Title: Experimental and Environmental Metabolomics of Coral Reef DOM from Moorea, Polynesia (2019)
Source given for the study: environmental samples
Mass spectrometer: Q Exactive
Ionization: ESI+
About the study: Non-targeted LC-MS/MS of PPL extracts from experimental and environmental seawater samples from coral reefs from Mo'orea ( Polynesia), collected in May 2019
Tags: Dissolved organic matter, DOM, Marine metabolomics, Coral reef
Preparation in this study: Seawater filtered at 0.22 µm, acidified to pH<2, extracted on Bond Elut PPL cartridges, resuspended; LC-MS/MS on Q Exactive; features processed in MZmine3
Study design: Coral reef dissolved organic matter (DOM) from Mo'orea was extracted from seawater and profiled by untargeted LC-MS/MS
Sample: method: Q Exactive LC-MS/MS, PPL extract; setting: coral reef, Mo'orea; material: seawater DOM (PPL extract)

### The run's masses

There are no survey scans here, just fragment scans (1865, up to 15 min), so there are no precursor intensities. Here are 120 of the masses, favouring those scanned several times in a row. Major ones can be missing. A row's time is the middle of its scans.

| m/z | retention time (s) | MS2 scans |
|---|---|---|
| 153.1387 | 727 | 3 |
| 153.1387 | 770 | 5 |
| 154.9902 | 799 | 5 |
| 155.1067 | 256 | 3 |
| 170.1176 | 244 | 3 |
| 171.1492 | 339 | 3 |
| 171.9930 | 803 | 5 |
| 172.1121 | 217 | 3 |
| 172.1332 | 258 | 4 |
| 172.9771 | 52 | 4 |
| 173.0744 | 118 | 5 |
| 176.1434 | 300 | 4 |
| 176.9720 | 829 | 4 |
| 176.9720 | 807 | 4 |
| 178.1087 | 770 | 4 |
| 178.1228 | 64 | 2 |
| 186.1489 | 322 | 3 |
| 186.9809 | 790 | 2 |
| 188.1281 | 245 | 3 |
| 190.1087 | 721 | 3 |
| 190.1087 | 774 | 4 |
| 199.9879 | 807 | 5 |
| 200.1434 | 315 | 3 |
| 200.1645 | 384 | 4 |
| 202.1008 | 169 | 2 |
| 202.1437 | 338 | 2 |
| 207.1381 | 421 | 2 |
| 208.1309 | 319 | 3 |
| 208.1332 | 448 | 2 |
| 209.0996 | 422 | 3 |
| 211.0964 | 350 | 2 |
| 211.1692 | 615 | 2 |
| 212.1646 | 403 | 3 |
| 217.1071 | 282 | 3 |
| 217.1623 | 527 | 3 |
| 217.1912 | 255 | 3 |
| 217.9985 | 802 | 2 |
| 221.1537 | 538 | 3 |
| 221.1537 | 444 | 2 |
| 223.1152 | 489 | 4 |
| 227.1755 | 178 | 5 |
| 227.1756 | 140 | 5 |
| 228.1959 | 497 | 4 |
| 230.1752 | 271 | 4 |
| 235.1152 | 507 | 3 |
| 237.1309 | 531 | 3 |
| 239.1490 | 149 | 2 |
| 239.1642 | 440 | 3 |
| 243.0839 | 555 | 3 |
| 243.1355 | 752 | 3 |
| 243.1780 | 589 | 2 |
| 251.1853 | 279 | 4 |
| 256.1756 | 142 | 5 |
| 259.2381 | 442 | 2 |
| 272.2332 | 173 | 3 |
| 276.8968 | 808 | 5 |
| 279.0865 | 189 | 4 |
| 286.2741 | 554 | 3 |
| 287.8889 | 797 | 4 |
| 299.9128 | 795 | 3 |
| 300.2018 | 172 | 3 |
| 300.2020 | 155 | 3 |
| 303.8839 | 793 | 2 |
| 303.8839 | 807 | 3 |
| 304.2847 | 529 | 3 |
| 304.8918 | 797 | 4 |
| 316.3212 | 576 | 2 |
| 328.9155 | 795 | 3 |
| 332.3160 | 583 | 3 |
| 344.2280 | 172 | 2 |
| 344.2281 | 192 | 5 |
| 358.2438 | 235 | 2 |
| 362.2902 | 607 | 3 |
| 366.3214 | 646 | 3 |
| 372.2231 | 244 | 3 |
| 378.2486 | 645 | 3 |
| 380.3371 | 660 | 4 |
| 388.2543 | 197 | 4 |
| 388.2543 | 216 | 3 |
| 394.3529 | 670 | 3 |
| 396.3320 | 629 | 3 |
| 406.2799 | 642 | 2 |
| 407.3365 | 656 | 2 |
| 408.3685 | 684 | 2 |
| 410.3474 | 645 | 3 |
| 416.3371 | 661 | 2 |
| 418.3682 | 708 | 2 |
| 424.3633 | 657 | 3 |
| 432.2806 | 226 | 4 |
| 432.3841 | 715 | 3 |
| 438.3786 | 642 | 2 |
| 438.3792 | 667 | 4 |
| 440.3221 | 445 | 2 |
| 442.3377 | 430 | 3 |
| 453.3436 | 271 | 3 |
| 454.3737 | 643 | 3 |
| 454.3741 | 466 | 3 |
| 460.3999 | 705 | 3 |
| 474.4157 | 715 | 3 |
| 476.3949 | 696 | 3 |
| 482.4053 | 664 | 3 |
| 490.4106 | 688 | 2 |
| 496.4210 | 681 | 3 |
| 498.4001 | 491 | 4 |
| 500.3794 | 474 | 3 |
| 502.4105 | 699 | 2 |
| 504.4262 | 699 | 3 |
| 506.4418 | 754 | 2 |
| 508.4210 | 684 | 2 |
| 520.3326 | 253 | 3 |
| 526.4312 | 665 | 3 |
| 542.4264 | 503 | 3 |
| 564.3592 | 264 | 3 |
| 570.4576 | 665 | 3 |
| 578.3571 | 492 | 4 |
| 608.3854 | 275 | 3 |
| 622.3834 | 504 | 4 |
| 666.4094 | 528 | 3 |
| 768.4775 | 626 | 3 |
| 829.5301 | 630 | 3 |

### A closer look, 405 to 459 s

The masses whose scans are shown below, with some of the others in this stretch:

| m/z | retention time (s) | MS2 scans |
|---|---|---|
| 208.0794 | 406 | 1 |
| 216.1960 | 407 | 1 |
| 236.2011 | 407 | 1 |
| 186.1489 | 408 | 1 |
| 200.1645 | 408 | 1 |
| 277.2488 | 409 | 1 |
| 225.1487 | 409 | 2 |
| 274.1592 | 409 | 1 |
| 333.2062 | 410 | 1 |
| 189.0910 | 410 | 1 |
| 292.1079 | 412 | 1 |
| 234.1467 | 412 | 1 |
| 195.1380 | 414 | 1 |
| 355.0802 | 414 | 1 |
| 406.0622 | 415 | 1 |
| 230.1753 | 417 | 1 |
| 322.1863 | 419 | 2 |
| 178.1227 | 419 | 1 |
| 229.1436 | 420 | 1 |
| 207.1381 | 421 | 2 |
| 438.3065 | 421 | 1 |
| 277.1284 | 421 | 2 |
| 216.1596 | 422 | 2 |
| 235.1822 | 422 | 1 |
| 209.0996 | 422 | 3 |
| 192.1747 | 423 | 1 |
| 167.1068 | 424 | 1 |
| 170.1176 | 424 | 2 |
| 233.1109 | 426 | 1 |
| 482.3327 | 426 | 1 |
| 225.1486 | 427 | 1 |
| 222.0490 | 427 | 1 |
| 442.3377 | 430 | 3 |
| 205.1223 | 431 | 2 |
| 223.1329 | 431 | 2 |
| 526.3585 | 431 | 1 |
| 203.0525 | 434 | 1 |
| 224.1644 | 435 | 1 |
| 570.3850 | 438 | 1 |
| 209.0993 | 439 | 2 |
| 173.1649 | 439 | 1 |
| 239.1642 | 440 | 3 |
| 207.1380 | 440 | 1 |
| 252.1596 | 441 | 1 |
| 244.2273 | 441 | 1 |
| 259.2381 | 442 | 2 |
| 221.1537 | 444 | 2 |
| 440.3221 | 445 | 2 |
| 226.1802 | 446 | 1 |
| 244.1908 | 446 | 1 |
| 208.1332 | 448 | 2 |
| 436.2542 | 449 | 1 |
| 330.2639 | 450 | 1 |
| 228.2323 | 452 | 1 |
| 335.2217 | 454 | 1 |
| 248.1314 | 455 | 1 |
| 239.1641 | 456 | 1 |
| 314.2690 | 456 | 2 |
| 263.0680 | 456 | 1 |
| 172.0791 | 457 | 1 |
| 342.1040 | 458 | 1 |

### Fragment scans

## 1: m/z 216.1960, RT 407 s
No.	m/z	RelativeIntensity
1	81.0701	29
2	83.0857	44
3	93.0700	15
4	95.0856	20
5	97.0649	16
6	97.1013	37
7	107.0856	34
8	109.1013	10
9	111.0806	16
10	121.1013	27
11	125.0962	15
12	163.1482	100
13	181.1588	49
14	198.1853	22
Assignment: Ion formula C12H26NO2+; adduct and structure open.
Peaks:
198.1853 C12H24NO+ (H2O lost)
181.1588 C12H21O+ (H2O + NH3 lost)
163.1482 C12H19+ (2 H2O + NH3 lost)
121.1013 C9H13+
111.0806 C7H11O+
109.1013 C8H13+
107.0856 C8H11+
97.1013 C7H13+
97.0649 C6H9O+
95.0856 C7H11+
93.0700 C7H9+
83.0857 C6H11+
81.0701 C6H9+

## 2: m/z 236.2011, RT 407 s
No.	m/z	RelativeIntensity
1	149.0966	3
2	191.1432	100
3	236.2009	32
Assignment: Ion formula C15H26NO+; adduct and structure open.
Peaks:
236.2009 C15H26NO+ precursor
191.1432 C13H19O+ (C2H7N lost)

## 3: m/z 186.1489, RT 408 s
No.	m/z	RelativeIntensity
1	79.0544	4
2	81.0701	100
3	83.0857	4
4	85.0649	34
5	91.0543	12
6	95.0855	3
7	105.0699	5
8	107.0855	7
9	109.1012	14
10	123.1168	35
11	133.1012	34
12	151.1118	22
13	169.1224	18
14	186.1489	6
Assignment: Ion formula C10H20NO2+; adduct and structure open.
Peaks:
186.1489 C10H20NO2+ precursor
169.1224 C10H17O2+ (NH3 lost)
151.1118 C10H15O+ (H2O + NH3 lost)
133.1012 C10H13+ (2 H2O + NH3 lost)
123.1168 C9H15+ (CH5NO2 lost)
109.1012 C8H13+ (C2H7NO2 lost)
107.0855 C8H11+
105.0699 C8H9+
91.0543 C7H7+
85.0649 C5H9O+
83.0857 C6H11+
81.0701 C6H9+
79.0544 C6H7+

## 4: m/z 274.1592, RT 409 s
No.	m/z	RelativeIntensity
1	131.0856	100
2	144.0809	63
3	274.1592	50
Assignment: C20H20N+; most likely C20H19N as [M+H]+. No structure assigned.
Peaks:
274.1592 C20H20N+ precursor
144.0809 C10H10N+
131.0856 C10H11+

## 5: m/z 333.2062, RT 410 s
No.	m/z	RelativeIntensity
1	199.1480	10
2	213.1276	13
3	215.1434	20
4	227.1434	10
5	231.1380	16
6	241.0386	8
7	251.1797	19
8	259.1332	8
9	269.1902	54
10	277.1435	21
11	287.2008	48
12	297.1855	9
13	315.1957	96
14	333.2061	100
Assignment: Ion formula C20H29O4+; adduct and structure open.
Peaks:
333.2061 C20H29O4+ precursor
315.1957 C20H27O3+ (H2O lost)
297.1855 C20H25O2+ (2 H2O lost)
287.2008 C19H27O2+ (CH2O2 lost)
277.1435 C16H21O4+ (C4H8 lost)
269.1902 C19H25O+ (CH2O2 + H2O lost)
259.1332 C16H19O3+ (C4H10O lost)
251.1797 C19H23+
231.1380 C15H19O2+
227.1434 C16H19O+
215.1434 C15H19O+
213.1276 C15H17O+
199.1480 C15H19+

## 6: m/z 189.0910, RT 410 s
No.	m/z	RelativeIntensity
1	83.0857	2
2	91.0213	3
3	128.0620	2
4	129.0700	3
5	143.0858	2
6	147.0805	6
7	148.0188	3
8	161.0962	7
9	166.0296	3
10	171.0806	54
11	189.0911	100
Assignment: Ion formula C12H13O2+; adduct and structure open.
Peaks:
189.0911 C12H13O2+ precursor
171.0806 C12H11O+ (H2O lost)
161.0962 C11H13O+ (CO lost)
147.0805 C10H11O+ (C2H2O lost)
143.0858 C11H11+ (CH2O2 lost)
129.0700 C10H9+ (C2H4O2 lost)

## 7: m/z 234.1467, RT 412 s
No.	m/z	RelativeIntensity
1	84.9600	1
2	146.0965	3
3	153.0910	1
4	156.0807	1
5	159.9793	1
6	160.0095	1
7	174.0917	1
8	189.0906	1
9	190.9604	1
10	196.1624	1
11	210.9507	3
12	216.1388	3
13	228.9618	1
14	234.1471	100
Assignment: Ion formula C12H21NNaO2+; adduct and structure open. This ion alone may not settle the call.

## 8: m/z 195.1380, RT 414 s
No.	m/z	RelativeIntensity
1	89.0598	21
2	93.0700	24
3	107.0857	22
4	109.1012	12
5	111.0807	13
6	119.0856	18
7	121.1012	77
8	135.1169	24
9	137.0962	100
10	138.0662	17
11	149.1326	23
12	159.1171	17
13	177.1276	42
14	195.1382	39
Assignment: Ion formula C12H19O2+; adduct and structure open.
Peaks:
195.1382 C12H19O2+ precursor
177.1276 C12H17O+ (H2O lost)
159.1171 C12H15+ (2 H2O lost)
149.1326 C11H17+ (CH2O2 lost)
137.0962 C9H13O+ (C3H6O lost)
135.1169 C10H15+ (C2H4O2 lost)
121.1012 C9H13+ (C3H6O2 lost)
119.0856 C9H11+ (C3H8O2 lost)
111.0807 C7H11O+ (C5H8O lost)
109.1012 C8H13+ (C4H6O2 lost)
107.0857 C8H11+ (C4H8O2 lost)
93.0700 C7H9+

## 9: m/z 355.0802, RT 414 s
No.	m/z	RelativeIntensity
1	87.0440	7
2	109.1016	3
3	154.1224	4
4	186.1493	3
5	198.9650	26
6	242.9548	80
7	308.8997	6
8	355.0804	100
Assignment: By mass alone: 154.1224 C9H16NO+, 87.0440 C4H7O2+. Candidate ion formulas, none certain: C13H16N4O6P+ 0.21.

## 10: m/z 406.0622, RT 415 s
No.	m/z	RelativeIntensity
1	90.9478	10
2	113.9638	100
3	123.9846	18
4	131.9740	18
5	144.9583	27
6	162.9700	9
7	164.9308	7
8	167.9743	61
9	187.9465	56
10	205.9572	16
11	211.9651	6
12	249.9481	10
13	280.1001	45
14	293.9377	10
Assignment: Reads as inorganic or metal-containing ion.

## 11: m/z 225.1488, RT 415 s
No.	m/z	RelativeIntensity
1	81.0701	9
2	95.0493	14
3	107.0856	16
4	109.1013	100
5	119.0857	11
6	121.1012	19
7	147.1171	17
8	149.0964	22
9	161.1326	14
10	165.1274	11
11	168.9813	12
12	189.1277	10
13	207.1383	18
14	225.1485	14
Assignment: C13H21O3+; most likely C13H20O3 as [M+H]+. No structure assigned.
Peaks:
225.1485 C13H21O3+ precursor
207.1383 C13H19O2+ (H2O lost)
189.1277 C13H17O+ (2 H2O lost)
165.1274 C11H17O+ (C2H4O2 lost)
161.1326 C12H17+ (CH2O2 + H2O lost)
149.0964 C10H13O+ (C3H8O2 lost)
147.1171 C11H15+ (C2H6O3 lost)
121.1012 C9H13+
119.0857 C9H11+
109.1013 C8H13+
107.0856 C8H11+
95.0493 C6H7O+
81.0701 C6H9+

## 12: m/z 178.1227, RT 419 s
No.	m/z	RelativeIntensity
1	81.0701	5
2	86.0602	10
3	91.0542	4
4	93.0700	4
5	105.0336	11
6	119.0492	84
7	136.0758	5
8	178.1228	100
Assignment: C11H16NO+; most likely C11H15NO as [M+H]+. No structure assigned. Likely class: Benzene and substituted derivatives.
Peaks:
178.1228 C11H16NO+ precursor
136.0758 C8H10NO+ (C3H6 lost)
119.0492 C8H7O+ (C3H9N lost)
105.0336 C7H5O+ (C4H11N lost)
93.0700 C7H9+ (C4H7NO lost)
91.0542 C7H7+ (C4H9NO lost)
86.0602 C4H8NO+ (C7H8 lost)
81.0701 C6H9+ (C5H7NO lost)

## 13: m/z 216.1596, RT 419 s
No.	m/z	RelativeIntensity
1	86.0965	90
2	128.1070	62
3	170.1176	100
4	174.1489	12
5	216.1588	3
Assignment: C11H21NO3, seen as [M+H]+; assigned to Ethyl 3-(N-butylacetamido)propionate, CCCCN(CCC(=O)OCC)C(C)=O. Likely class: Carboxylic acids and derivatives.
Peaks:
216.1588 C11H22NO3+ precursor
174.1489 C9H20NO2+ (C2H2O lost)
170.1176 C9H16NO2+ (C2H6O lost)
128.1070 C7H14NO+ (*CN(CCCC)C(C)=O)
86.0965 C5H12N+
Possible structures for C11H21NO3 [M+H]+ (probability):
Ethyl 3-(N-butylacetamido)propionate, CCCCN(CCC(=O)OCC)C(C)=O 96%
something else 4%

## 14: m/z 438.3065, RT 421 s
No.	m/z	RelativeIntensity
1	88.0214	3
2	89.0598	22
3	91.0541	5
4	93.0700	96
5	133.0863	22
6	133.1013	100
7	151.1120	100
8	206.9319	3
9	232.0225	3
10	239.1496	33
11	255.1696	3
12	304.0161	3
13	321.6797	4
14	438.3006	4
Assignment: Ion formula probably C21H44NO8+. This ion alone may not settle the call.
Peaks:
239.1496 C10H23O6+
151.1120 C10H15O+
133.1013 C10H13+
133.0863 C6H13O3+
93.0700 C7H9+
91.0541 C7H7+
89.0598 C4H9O2+

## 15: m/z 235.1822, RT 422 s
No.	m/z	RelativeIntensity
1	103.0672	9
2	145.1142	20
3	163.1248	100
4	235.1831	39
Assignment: Candidate ion formulas, none certain: C12H28O2P+ 0.51. If right, neutral C12H27O2P, [M+H]+.

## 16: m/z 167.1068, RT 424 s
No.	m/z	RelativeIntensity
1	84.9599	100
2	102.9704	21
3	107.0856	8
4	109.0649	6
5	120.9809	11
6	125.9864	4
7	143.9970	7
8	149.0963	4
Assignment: Ion formula probably C10H15O2+. Some main peaks are unassigned, so the spectrum may be mixed.

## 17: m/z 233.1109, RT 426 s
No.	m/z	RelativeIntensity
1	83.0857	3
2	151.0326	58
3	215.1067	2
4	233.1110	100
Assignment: C13H17N2S+; most likely C13H16N2S as [M+H]+. No structure assigned.
Peaks:
233.1110 C13H17N2S+ precursor
151.0326 C7H7N2S+ (C6H10 lost)
83.0857 C6H11+
Possible structures for C13H16N2S [M+H]+ (probability):
N-Cyclohexyl-1,3-benzothiazol-2-amine, c1ccc2sc(NC3CCCCC3)nc2c1 33%
something else 67%

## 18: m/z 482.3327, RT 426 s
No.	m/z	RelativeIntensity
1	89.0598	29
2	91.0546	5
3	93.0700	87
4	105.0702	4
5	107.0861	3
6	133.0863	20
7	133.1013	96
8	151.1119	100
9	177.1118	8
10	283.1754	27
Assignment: Candidate ion formulas, none certain: C23H48NO9+ 0.86. If right, neutral C23H44O9, [M+NH4]+. Under C23H48NO9+: fragment formulas: 283.1754 C12H27O7+, 177.1118 C8H17O4+, 151.1119 C10H15O+, 133.1013 C10H13+, 133.0863 C6H13O3+, 93.0700 C7H9+, 91.0546 C7H7+, 89.0598 C4H9O2+.

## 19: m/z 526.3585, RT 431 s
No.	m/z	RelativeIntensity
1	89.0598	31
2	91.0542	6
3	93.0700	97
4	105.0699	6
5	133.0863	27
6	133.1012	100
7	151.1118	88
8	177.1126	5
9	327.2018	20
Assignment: Ion formula probably C25H52NO10+.
Peaks:
327.2018 C14H31O8+
177.1126 C8H17O4+
151.1118 C10H15O+
133.1012 C10H13+
133.0863 C6H13O3+
105.0699 C8H9+
93.0700 C7H9+
91.0542 C7H7+
89.0598 C4H9O2+

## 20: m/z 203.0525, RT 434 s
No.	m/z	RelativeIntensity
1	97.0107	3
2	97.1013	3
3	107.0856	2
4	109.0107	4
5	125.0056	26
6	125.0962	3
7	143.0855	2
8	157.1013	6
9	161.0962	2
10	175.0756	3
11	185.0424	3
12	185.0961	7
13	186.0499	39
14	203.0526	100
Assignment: Tentatively Diphenylsulfoxide, [O-][S+](c1ccccc1)c1ccccc1 (C12H10OS, [M+H]+). Likely class: Benzene and substituted derivatives.
Peaks:
203.0526 C12H11OS+ precursor
186.0499 C12H10S+•
185.0424 C12H9S+ (H2O lost)
143.0855 C11H11+ (COS lost)
125.0056 C6H5OS+ (C6H6 lost)
109.0107 C6H5S+ (C6H6O lost)
97.0107 C5H5S+
Possible structures for C12H10OS [M+H]+ (probability):
Diphenylsulfoxide, [O-][S+](c1ccccc1)c1ccccc1 62%
something else 38%

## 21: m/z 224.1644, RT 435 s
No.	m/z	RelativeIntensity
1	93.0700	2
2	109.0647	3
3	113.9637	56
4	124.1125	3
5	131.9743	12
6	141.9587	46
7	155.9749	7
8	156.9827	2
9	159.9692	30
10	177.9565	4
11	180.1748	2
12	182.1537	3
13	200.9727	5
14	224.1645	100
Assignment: Ion formula C13H22NO2+; adduct and structure open. This scan alone may not settle the call. Some main peaks are unassigned, so the spectrum may be mixed.

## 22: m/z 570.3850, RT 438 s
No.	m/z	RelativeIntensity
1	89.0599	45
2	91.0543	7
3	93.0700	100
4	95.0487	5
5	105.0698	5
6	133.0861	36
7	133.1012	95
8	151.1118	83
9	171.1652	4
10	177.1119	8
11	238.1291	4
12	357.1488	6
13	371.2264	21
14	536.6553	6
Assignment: Candidate ion formulas, none certain: C27H56NO11+ 0.84. If right, neutral C27H52O11, [M+NH4]+. Under C27H56NO11+: assigned product ions: 238.1291 C9H20NO6+, 177.1119 C8H17O4+, 151.1118 C10H15O+, 133.1012 C10H13+, 133.0861 C6H13O3+, 105.0698 C8H9+, 95.0487 C6H7O+, 93.0700 C7H9+, 91.0543 C7H7+, 89.0599 C4H9O2+.

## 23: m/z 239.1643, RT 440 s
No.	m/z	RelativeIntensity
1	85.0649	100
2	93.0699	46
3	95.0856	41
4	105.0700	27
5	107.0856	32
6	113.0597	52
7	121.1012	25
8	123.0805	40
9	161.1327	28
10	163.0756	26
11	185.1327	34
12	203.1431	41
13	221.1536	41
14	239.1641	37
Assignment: Level 3: related to the [M+H]+ ion of 7-methylidene-10-oxo-4-propan-2-ylundec-5-enoic acid, C=C(C=CC(CCC(=O)O)C(C)C)CCC(C)=O, with -CH2 (-14.0157 Da). (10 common, 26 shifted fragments) So [M+H]+ of C14H22O3. Probably one CH2 fewer (demethylated form or lower homolog); the site is not known. Treat the relationship as a lead only.
Peaks:
239.1641 C14H23O3+ precursor
221.1536 C14H21O2+ (H2O lost)
203.1431 C14H19O+ (2 H2O lost)
185.1327 C14H17+ (3 H2O lost)
161.1327 C12H17+ (C2H6O3 lost)
123.0805 C8H11O+
121.1012 C9H13+
113.0597 C6H9O2+
107.0856 C8H11+
105.0700 C8H9+
95.0856 C7H11+
93.0699 C7H9+
85.0649 C5H9O+

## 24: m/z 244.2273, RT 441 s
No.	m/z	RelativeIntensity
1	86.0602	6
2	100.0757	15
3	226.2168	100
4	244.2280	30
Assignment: C14H30NO2+; most likely C14H29NO2 as [M+H]+. No structure assigned.
Peaks:
244.2280 C14H30NO2+ precursor
226.2168 C14H28NO+ (H2O lost)
100.0757 C5H10NO+
86.0602 C4H8NO+

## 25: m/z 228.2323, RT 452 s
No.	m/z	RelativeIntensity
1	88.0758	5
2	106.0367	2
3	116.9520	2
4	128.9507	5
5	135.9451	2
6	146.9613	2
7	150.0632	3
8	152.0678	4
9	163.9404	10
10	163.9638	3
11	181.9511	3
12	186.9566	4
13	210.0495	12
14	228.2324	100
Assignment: Ion formula probably C14H30NO+. This scan alone may not settle the call.

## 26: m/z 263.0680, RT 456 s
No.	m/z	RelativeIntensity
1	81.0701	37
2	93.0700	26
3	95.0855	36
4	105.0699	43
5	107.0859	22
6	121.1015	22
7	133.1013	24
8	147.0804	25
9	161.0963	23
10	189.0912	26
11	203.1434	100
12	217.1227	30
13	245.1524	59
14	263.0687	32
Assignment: Ion formula probably C12H16KO4+. This ion alone may not settle the call.
Peaks:
263.0687 C12H16KO4+ precursor
189.0912 C12H13O2+
161.0963 C11H13O+
147.0804 C10H11O+
133.1013 C10H13+
121.1015 C9H13+
107.0859 C8H11+
105.0699 C8H9+
95.0855 C7H11+
93.0700 C7H9+
81.0701 C6H9+

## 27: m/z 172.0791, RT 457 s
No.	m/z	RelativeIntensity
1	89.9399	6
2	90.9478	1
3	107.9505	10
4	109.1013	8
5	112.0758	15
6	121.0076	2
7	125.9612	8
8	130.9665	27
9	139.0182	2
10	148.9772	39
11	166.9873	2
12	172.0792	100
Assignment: Ion formula probably C8H14NOS+. This scan alone may not settle the call.

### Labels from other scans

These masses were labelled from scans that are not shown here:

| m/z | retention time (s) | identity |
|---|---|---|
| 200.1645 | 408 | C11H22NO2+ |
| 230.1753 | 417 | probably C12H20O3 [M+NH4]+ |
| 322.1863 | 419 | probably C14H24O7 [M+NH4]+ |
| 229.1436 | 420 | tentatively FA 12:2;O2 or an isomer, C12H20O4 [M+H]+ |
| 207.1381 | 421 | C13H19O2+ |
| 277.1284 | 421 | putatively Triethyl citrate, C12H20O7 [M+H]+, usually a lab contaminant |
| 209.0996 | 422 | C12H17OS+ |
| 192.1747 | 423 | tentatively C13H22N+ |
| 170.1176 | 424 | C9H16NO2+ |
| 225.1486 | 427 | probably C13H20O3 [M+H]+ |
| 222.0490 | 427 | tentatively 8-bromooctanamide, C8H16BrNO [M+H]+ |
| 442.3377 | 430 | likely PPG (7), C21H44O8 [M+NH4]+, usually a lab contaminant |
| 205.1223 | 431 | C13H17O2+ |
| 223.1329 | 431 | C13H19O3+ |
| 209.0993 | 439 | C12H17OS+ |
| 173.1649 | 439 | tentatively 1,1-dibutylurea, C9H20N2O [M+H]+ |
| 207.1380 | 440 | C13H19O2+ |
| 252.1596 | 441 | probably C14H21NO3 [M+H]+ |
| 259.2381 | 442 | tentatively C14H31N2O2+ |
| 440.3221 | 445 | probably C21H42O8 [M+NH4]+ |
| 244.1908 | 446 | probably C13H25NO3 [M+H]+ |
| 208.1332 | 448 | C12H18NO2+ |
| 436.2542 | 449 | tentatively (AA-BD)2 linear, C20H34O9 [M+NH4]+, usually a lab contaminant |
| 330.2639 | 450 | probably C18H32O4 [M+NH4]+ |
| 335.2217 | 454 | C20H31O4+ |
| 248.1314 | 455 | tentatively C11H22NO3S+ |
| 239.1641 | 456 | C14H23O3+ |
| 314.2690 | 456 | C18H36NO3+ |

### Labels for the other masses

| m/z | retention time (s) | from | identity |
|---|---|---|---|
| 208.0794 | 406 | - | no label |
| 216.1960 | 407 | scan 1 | C12H26NO2+ |
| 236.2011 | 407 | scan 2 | C15H26NO+ |
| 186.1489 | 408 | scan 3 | C10H20NO2+ |
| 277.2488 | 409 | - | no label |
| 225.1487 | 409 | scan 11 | probably C13H20O3 [M+H]+ |
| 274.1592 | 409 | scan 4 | probably C20H19N [M+H]+ |
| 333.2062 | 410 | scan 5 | C20H29O4+ |
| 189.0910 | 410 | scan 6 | C12H13O2+ |
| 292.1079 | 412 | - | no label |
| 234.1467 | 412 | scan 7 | probably C12H21NNaO2+ |
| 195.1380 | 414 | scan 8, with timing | probably [M+H-H2O]+ of the molecule that gives 230.1753 (C12H20O3) |
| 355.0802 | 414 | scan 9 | no label |
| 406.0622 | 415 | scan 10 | probably an inorganic or metal-containing ion |
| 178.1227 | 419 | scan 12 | probably C11H15NO [M+H]+ |
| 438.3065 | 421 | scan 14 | tentatively C21H44NO8+ |
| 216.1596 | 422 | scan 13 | Ethyl 3-(N-butylacetamido)propionate, C11H21NO3 [M+H]+ |
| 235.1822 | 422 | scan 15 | no label |
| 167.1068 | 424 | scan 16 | tentatively C10H15O2+ (the spectrum may be mixed) |
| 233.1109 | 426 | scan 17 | probably C13H16N2S [M+H]+ |
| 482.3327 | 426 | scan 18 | no label |
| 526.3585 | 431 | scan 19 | tentatively C25H52NO10+ |
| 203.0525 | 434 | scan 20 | tentatively Diphenylsulfoxide, C12H10OS [M+H]+, usually a lab contaminant |
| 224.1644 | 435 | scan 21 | probably C13H22NO2+ (the spectrum may be mixed) |
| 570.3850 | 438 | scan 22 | no label |
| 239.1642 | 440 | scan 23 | probably C14H22O3 [M+H]+ |
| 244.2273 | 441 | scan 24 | probably C14H29NO2 [M+H]+ |
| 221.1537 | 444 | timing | probably [M+H-H2O]+ of the molecule that gives 239.1642 (C14H22O3) |
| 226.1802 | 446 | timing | probably [M+H-H2O]+ of the molecule that gives 244.1908 (C13H25NO3) |
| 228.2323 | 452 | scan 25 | tentatively C14H30NO+ |
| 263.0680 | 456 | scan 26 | tentatively C12H16KO4+ |
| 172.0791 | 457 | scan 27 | tentatively C8H14NOS+ |
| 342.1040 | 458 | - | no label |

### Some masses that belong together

- At 417 s, 2 masses probably come from one molecule, C12H20O3: 230.1753 [M+NH4]+ and 195.1380 [M+H-H2O]+.
- At 440 s, 2 masses probably come from one molecule, C14H22O3: 239.1642 [M+H]+ and 221.1537 [M+H-H2O]+.
- At 446 s, 2 masses probably come from one molecule, C13H25NO3: 244.1908 [M+H]+ and 226.1802 [M+H-H2O]+.